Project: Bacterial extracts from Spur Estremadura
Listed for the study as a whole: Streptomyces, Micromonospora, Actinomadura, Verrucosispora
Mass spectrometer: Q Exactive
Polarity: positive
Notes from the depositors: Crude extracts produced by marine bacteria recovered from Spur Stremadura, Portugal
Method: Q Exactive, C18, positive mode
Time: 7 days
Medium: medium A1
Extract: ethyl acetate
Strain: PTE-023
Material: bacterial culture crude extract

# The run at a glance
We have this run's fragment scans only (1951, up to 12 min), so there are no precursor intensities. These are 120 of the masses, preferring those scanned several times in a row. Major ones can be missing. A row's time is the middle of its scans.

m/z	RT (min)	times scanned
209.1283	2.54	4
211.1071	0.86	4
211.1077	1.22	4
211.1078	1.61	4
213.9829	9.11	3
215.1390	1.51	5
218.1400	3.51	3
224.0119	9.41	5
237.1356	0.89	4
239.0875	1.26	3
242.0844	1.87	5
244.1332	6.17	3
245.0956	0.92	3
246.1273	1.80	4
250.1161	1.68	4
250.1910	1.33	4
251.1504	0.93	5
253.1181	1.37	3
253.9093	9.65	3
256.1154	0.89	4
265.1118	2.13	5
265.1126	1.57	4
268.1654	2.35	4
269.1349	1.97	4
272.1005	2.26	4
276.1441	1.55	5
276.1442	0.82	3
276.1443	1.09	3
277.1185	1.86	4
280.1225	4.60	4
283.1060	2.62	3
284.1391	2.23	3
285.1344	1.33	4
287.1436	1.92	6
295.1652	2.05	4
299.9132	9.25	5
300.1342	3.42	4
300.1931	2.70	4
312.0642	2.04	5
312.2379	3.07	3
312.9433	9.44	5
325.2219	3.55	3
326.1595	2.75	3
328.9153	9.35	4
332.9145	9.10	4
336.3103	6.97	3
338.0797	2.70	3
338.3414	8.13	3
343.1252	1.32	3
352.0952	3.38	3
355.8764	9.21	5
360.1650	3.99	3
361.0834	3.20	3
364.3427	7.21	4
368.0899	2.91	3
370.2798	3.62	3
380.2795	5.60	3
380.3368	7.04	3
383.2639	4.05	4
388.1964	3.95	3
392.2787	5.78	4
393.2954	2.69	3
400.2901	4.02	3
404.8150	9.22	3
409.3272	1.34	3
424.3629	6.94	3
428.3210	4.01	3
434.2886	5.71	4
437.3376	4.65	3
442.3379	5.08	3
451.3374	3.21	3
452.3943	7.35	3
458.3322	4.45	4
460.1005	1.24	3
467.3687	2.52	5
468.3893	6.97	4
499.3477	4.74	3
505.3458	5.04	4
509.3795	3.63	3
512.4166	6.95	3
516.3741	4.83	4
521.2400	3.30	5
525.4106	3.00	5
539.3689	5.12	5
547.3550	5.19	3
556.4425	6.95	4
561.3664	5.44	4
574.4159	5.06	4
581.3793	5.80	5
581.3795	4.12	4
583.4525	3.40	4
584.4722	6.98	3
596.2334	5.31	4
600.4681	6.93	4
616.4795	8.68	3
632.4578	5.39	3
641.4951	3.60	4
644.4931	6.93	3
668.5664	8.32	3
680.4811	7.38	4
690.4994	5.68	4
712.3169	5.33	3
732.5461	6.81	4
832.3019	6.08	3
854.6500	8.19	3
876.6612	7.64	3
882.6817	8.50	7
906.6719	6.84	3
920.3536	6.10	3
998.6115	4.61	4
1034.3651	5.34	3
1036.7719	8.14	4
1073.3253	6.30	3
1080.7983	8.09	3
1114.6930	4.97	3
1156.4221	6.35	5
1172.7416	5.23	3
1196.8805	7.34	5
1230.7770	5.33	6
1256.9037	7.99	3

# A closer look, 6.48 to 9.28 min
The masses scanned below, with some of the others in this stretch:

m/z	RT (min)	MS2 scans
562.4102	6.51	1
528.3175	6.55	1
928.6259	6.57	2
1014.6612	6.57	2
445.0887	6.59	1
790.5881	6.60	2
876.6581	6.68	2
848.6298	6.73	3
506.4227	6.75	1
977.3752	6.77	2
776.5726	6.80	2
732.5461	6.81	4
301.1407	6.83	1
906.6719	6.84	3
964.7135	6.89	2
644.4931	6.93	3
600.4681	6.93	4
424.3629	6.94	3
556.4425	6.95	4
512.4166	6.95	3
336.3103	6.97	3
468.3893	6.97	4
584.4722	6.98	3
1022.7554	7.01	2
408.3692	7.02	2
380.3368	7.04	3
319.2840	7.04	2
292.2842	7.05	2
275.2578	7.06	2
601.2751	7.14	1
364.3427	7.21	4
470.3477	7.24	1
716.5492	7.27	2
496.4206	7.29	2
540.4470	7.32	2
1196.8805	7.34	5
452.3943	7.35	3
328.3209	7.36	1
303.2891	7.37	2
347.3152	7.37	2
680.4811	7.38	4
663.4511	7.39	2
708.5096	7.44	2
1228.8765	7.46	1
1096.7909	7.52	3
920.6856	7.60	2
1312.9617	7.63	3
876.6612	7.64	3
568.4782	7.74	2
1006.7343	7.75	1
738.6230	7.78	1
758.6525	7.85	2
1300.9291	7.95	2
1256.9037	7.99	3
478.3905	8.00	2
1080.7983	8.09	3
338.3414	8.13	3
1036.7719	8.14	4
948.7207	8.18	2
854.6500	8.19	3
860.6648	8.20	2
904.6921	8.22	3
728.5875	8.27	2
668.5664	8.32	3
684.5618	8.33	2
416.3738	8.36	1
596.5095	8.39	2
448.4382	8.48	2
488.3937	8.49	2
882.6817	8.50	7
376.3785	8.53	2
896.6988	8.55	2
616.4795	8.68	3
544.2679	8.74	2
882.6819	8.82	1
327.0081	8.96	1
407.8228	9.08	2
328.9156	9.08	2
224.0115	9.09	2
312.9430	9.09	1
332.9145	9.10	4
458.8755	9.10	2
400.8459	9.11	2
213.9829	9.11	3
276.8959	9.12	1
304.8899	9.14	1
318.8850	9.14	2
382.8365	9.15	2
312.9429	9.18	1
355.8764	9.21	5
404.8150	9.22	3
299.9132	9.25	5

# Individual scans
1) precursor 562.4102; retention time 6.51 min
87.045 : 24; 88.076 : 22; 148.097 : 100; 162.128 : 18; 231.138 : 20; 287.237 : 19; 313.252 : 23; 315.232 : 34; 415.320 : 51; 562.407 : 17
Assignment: Best ion formula, uncertain: C33H56NO6+. Confidence 0.58.
Fragment ions:
- 562.407 = precursor
- 415.320 = C27H43O3+ (C6H13NO3 lost)
- 315.232 = C21H31O2+
- 313.252 = C22H33O+
- 287.237 = C20H31O+
- 231.138 = C15H19O2+
- 162.128 = C11H16N+
- 148.097 = C6H14NO3+
- 88.076 = C4H10NO+
- 87.045 = C4H7O2+

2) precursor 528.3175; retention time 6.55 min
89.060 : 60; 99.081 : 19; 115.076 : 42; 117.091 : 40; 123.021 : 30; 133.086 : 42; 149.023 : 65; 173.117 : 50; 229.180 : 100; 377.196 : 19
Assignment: Best ion formula, uncertain: C27H46NO9+. The call may need more than this one scan. Confidence 0.52.
Fragment ions:
- 229.180 = C13H25O3+
- 173.117 = C9H17O3+
- 149.023 = C8H5O3+
- 133.086 = C6H13O3+
- 117.091 = C6H13O2+
- 115.076 = C6H11O2+
- 99.081 = C6H11O+
- 89.060 = C4H9O2+

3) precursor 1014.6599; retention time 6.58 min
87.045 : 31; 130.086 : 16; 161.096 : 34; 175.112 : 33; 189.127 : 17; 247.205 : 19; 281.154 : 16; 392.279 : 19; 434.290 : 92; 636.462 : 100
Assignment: Fragments with one fitting formula: 87.045 C4H7O2+.

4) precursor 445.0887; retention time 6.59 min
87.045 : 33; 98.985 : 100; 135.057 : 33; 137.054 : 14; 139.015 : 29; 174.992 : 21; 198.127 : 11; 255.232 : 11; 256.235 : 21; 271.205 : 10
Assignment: Fragments with one fitting formula: 87.045 C4H7O2+.

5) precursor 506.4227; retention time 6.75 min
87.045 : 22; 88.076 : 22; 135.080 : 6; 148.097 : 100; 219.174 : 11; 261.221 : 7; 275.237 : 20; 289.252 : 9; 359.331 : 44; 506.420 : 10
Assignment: Fragments with one fitting formula: 148.097 C6H14NO3+, 88.076 C4H10NO+, 87.045 C4H7O2+. Tentative formulas, best first: C31H56NO4+, score 0.45.

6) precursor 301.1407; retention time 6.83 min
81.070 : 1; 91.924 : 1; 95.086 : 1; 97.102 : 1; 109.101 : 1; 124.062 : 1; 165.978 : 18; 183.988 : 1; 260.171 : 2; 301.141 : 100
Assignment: Best ion formula, uncertain: C13H21N2O6+. The call may need more than this one scan.

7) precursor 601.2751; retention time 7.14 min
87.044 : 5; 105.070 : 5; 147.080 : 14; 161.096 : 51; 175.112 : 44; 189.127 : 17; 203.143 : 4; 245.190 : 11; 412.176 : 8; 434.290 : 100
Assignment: Fragments with one fitting formula: 105.070 C8H9+, 87.044 C4H7O2+. Tentative formulas, best first: C31H41N2O10+, score 0.11.

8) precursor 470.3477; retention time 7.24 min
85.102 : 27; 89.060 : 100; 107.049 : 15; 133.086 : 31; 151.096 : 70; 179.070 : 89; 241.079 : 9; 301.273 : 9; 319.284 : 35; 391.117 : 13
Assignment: Best ion formula, uncertain: C26H48NO6+. Confidence 0.70.
Fragment ions:
- 319.284 = C18H39O4+ (C8H9NO2 lost)
- 301.273 = C18H37O3+ (C8H11NO3 lost)
- 179.070 = C10H11O3+
- 151.096 = C6H15O4+
- 107.049 = C7H7O+
- 85.102 = C6H13+

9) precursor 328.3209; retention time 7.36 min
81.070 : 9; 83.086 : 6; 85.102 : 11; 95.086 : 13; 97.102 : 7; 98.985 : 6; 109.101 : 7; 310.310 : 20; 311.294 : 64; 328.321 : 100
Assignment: Likely NAE 18:0, CCCCCCCCCCCCCCCCCC(=O)NCCO or a close isomer (C20H41NO2, [M+H]+). Confidence 0.82.
Fragment ions:
- 328.321 = precursor
- 311.294 = C20H39O2+ (NH3 lost)
- 310.310 = C20H40NO+ (H2O lost)
- 109.101 = C8H13+
- 97.102 = C7H13+
- 95.086 = C7H11+
- 85.102 = C6H13+
- 83.086 = C6H11+
- 81.070 = C6H9+

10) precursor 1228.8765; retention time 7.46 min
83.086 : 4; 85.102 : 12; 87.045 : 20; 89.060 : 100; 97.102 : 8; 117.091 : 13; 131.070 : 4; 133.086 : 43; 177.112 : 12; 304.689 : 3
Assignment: Likely formula C60H122O23 ([M+NH4]+, ion C60H126NO23+). Confidence 0.74.
Structure candidates for C60H122O23 [M+NH4]+, most likely first:
- CCCCCCCCCCCCCCCCOCCOCCOCCOCCOCCOCCOCCOCCOCCOCCOCCOCCOCCOCCOCCOCCOCCOCCOCCOCCOCCOCCO: 34%
- CCCCCCCCCCCCCCC(C)OCCOCCOCCOCCOCCOCCOCCOCCOCCOCCOCCOCCOCCOCCOCCOCCOCCOCCOCCOCCOCCOCCO (in silico): 3%
- other: 63%
Fragment ions:
- 177.112 = C8H17O4+
- 133.086 = C6H13O3+
- 117.091 = C6H13O2+
- 97.102 = C7H13+
- 89.060 = C4H9O2+
- 87.045 = C4H7O2+
- 85.102 = C6H13+
- 83.086 = C6H11+

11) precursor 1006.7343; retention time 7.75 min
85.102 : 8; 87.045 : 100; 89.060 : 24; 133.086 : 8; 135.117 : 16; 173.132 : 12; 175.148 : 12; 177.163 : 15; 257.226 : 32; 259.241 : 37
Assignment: Fragments with one fitting formula: 173.132 C13H17+, 135.117 C10H15+, 89.060 C4H9O2+, 87.045 C4H7O2+, 85.102 C6H13+.

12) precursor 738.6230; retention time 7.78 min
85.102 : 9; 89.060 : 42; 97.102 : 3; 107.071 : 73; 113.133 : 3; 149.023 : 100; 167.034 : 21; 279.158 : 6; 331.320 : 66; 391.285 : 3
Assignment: Fragments with one fitting formula: 107.071 C4H11O3+, 89.060 C4H9O2+, 85.102 C6H13+.

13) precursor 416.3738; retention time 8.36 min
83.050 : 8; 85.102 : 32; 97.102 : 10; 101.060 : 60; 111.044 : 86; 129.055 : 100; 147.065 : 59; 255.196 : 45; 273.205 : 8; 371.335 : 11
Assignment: Likely formula C24H46O4 ([M+NH4]+, ion C24H50NO4+). Confidence 0.98. Likely class: Fatty Acyls.
Structure candidates for C24H46O4 [M+NH4]+, most likely first:
- bis(7-methyloctyl) hexanedioate, CC(C)CCCCCCOC(=O)CCCCC(=O)OCCCCCCC(C)C: 10%
- dinonyl hexanedioate, CCCCCCCCCOC(=O)CCCCC(=O)OCCCCCCCCC: 4%
- other: 86%
Fragment ions:
- 273.205 = C15H29O4+ (C9H21N lost)
- 147.065 = C6H11O4+
- 129.055 = C6H9O3+
- 111.044 = C6H7O2+
- 101.060 = C5H9O2+
- 97.102 = C7H13+
- 85.102 = C6H13+
- 83.050 = C5H7O+

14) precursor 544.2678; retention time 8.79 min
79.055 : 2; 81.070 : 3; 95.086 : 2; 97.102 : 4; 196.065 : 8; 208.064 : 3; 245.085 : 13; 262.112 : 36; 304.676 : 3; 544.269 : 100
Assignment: Fragments with one fitting formula: 97.102 C7H13+, 95.086 C7H11+, 81.070 C6H9+, 79.055 C6H7+.

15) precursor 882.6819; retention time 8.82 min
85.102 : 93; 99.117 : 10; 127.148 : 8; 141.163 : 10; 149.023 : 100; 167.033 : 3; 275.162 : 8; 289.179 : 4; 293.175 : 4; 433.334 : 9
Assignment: Likely formula C27H44O4 ([2M+NH4]+, ion C54H92NO8+). This ion alone may not settle the call. Confidence 0.76.
Fragment ions:
- 433.334 = C27H45O4+
- 149.023 = C8H5O3+
- 141.163 = C10H21+
- 127.148 = C9H19+
- 99.117 = C7H15+
- 85.102 = C6H13+

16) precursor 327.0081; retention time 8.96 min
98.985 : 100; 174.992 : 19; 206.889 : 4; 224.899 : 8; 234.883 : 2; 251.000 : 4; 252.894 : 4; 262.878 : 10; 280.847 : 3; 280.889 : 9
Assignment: Likely formula C9H18Cl3O4P ([M+H]+, ion C9H19Cl3O4P+).

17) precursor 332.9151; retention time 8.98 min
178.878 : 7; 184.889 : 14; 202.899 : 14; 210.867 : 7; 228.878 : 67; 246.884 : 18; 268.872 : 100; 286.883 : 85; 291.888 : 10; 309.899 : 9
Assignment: Likely inorganic or metal-containing ion. Confidence 0.80.

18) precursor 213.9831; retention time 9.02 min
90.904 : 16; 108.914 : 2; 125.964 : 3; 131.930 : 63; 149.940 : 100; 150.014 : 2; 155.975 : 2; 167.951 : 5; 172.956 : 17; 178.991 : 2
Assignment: Likely inorganic or metal-containing ion. Confidence 0.80.

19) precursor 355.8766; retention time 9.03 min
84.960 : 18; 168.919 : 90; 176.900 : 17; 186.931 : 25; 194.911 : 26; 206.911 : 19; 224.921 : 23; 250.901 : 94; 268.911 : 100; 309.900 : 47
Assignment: Likely inorganic or metal-containing ion. Confidence 0.80.

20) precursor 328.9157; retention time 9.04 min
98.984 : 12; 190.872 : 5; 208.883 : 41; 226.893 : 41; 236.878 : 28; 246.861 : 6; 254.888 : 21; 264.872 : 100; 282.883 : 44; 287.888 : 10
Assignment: Likely inorganic or metal-containing ion. Confidence 0.80.

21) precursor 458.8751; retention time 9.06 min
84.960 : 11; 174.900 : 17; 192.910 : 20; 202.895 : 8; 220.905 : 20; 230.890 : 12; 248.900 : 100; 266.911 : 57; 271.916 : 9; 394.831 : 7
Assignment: Likely inorganic or metal-containing ion. Confidence 0.80.

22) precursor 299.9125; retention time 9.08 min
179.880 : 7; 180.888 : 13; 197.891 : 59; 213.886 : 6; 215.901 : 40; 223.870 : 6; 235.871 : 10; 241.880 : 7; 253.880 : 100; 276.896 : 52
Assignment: Likely inorganic or metal-containing ion. Confidence 0.80.

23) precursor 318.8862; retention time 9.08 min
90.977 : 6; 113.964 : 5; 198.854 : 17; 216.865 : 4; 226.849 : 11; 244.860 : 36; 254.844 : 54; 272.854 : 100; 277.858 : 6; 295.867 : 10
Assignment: Likely inorganic or metal-containing ion. Confidence 0.80.

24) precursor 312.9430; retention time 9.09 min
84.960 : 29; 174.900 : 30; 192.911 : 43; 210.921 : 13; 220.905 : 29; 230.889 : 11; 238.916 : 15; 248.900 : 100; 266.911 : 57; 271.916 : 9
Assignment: Likely inorganic or metal-containing ion. Confidence 0.80.

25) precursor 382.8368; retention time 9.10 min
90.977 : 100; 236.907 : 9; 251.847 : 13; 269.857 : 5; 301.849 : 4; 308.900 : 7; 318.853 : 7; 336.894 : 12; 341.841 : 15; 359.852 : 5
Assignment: Likely inorganic or metal-containing ion. Confidence 0.80.

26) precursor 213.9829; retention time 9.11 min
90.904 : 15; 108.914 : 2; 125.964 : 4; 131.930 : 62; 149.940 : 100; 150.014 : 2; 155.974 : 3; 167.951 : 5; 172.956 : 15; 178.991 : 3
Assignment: Likely inorganic or metal-containing ion. Confidence 0.80.

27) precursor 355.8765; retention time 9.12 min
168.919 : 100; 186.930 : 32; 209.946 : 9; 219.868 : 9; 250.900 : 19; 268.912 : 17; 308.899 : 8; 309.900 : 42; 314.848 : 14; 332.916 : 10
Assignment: Likely inorganic or metal-containing ion. Confidence 0.80.

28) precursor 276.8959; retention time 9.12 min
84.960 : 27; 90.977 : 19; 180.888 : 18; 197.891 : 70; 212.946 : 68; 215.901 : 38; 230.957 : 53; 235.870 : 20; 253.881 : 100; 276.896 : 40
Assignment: Likely inorganic or metal-containing ion. Confidence 0.80.

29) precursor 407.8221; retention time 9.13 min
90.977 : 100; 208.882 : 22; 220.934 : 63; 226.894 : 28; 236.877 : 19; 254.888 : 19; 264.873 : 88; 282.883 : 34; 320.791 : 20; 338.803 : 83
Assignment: Likely inorganic or metal-containing ion. Confidence 0.80.

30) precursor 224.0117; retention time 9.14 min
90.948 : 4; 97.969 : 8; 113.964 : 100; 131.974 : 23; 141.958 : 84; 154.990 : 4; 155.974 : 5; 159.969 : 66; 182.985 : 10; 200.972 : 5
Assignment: Likely inorganic or metal-containing ion. Confidence 0.80.

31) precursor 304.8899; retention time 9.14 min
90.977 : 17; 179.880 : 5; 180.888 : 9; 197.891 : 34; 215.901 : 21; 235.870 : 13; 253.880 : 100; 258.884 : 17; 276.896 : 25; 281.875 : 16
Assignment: Likely inorganic or metal-containing ion. Confidence 0.80.

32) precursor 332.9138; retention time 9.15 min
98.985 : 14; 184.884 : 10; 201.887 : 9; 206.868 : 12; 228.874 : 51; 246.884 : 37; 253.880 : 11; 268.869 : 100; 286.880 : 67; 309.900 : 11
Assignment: Likely inorganic or metal-containing ion. Confidence 0.80.

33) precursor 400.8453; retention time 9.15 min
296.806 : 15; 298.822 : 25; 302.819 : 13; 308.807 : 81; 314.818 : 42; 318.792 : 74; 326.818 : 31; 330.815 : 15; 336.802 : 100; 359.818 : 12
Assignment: Likely inorganic or metal-containing ion. Confidence 0.80.

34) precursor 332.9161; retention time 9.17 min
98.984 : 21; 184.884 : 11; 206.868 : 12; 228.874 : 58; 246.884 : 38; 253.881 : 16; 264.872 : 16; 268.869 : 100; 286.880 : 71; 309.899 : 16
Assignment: Likely inorganic or metal-containing ion. Confidence 0.80.

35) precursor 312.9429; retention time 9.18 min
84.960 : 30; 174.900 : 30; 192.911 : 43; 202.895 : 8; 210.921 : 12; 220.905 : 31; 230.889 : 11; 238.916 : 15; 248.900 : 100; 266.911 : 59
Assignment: Likely inorganic or metal-containing ion. Confidence 0.80.

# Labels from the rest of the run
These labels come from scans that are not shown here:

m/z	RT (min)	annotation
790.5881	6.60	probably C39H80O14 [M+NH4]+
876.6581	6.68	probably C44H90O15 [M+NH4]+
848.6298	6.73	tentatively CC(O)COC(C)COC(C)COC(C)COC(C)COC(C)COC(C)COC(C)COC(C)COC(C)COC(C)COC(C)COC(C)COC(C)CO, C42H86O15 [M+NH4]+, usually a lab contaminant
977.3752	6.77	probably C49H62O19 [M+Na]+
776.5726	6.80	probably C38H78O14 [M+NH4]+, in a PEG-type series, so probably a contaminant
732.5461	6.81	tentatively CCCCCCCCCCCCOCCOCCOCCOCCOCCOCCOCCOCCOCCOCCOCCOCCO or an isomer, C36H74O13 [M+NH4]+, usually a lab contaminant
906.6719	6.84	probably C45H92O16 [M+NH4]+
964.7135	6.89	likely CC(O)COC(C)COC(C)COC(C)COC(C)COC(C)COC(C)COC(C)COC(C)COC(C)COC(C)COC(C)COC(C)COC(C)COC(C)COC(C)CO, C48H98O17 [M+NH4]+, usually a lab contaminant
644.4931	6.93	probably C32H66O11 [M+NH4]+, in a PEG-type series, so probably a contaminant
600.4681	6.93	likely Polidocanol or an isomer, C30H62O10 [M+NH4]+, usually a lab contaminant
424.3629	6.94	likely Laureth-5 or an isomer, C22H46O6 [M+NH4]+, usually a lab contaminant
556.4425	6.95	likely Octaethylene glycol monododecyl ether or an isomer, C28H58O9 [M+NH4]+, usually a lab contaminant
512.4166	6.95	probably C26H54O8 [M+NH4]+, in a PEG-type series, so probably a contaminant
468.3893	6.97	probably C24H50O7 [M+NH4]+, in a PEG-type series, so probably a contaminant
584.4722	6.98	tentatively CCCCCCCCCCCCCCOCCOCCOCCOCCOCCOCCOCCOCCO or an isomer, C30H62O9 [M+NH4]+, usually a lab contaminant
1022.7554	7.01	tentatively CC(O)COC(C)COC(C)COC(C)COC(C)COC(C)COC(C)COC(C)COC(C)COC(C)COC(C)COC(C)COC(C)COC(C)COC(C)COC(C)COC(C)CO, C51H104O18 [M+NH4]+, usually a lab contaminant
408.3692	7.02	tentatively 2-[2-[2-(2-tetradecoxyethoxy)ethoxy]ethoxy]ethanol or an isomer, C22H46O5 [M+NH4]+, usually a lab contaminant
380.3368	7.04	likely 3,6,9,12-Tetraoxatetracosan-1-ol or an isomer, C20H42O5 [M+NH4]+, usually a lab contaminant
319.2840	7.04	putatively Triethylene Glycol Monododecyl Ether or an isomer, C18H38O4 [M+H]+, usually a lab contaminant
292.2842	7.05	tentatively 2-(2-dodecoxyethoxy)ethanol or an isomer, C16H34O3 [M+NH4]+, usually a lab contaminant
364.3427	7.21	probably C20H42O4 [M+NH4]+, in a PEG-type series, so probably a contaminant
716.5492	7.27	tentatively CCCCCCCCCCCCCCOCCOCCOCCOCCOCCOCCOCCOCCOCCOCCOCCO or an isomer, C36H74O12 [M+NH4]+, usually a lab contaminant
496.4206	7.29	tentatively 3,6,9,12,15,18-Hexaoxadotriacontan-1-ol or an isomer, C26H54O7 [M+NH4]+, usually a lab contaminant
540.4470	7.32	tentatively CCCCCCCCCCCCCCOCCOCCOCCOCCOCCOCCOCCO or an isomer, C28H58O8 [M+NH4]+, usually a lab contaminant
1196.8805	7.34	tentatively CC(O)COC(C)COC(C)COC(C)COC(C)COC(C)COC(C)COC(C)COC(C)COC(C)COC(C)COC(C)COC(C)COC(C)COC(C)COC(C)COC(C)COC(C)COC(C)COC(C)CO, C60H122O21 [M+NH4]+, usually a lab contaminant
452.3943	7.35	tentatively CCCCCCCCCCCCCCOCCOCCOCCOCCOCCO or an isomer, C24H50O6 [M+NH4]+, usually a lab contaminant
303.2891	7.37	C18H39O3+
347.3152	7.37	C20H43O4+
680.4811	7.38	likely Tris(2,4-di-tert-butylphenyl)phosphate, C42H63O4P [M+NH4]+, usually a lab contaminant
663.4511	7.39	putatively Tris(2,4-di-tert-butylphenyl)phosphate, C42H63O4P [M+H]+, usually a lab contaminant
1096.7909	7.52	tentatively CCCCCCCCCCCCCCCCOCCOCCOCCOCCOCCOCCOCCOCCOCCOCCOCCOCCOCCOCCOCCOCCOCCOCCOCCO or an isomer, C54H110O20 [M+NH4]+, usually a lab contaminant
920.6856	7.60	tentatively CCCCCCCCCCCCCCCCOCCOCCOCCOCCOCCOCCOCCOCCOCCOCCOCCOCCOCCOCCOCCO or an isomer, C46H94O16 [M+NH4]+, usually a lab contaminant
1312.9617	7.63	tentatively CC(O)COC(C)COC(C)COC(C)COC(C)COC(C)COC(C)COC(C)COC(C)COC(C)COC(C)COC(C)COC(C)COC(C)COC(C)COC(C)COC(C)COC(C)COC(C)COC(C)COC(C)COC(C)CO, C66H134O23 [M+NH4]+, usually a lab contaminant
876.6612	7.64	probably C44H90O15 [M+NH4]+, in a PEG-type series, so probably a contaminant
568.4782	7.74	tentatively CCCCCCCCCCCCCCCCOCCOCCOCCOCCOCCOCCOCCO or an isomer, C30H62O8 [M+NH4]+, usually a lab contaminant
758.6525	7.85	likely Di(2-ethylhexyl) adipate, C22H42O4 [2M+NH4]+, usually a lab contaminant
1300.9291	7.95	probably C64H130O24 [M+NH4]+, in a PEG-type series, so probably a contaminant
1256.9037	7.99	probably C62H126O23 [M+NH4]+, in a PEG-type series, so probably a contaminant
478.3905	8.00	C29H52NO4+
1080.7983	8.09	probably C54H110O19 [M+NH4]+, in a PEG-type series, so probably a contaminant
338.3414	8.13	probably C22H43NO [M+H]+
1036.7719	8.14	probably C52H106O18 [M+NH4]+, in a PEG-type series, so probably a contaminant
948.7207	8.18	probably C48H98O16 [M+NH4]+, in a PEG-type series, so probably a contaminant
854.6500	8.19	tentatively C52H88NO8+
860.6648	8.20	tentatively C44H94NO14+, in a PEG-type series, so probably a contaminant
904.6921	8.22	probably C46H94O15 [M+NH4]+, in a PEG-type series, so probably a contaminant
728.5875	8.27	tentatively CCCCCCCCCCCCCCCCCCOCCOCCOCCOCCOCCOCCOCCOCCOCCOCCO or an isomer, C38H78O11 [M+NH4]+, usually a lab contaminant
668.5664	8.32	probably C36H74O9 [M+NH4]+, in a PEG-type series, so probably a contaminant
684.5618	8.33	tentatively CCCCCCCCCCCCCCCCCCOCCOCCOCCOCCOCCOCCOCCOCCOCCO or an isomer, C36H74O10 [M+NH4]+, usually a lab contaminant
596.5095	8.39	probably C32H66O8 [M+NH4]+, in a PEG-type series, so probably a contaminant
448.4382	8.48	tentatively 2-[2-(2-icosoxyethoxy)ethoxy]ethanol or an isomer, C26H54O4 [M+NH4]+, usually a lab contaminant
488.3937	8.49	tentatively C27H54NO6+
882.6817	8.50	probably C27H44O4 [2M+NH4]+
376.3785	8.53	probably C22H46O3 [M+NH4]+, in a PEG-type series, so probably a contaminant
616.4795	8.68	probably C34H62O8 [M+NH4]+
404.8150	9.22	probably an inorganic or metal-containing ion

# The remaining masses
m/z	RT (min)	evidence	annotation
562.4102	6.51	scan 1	tentatively C33H56NO6+
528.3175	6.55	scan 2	tentatively C27H46NO9+
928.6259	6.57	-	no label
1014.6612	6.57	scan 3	no label
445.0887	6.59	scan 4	no label
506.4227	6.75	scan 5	no label
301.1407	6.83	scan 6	tentatively C13H21N2O6+
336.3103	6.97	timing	probably [M+NH4]+ of the molecule that gives 319.2840 (putatively Triethylene Glycol Monododecyl Ether or an isomer), usually a lab contaminant
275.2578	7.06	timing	probably [M+H]+ of the molecule that gives 292.2842 (tentatively 2-(2-dodecoxyethoxy)ethanol or an isomer), usually a lab contaminant
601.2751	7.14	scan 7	no label
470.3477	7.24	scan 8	tentatively C26H48NO6+
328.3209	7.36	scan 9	likely NAE 18:0 or an isomer, C20H41NO2 [M+H]+
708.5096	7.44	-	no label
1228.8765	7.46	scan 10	probably C60H122O23 [M+NH4]+
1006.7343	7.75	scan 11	no label
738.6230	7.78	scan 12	no label
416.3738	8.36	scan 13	probably C24H46O4 [M+NH4]+
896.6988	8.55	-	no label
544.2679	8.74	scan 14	no label
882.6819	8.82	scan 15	probably C27H44O4 [2M+NH4]+
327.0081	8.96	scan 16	probably C9H18Cl3O4P [M+H]+
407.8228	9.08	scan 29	probably an inorganic or metal-containing ion
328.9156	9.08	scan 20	probably an inorganic or metal-containing ion
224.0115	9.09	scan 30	probably an inorganic or metal-containing ion
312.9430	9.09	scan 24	probably an inorganic or metal-containing ion
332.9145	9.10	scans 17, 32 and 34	probably an inorganic or metal-containing ion
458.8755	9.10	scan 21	probably an inorganic or metal-containing ion
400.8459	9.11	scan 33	probably an inorganic or metal-containing ion
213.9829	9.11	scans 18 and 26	probably an inorganic or metal-containing ion
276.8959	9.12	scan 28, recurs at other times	probably an inorganic or metal-containing ion (perhaps background, or a peak's tail)
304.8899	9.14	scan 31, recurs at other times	probably an inorganic or metal-containing ion (perhaps background, or a peak's tail)
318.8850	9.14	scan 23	probably an inorganic or metal-containing ion
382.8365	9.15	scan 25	probably an inorganic or metal-containing ion
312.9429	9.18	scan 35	probably an inorganic or metal-containing ion
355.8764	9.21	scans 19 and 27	probably an inorganic or metal-containing ion
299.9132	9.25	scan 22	probably an inorganic or metal-containing ion

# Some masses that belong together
- At 7.04 min, 2 masses probably come from one molecule, putatively Triethylene Glycol Monododecyl Ether or an isomer (C18H38O4), usually a lab contaminant: 319.2840 [M+H]+ and 336.3103 [M+NH4]+.
- At 7.05 min, 2 masses probably come from one molecule, tentatively 2-(2-dodecoxyethoxy)ethanol or an isomer (C16H34O3), usually a lab contaminant: 292.2842 [M+NH4]+ and 275.2578 [M+H]+.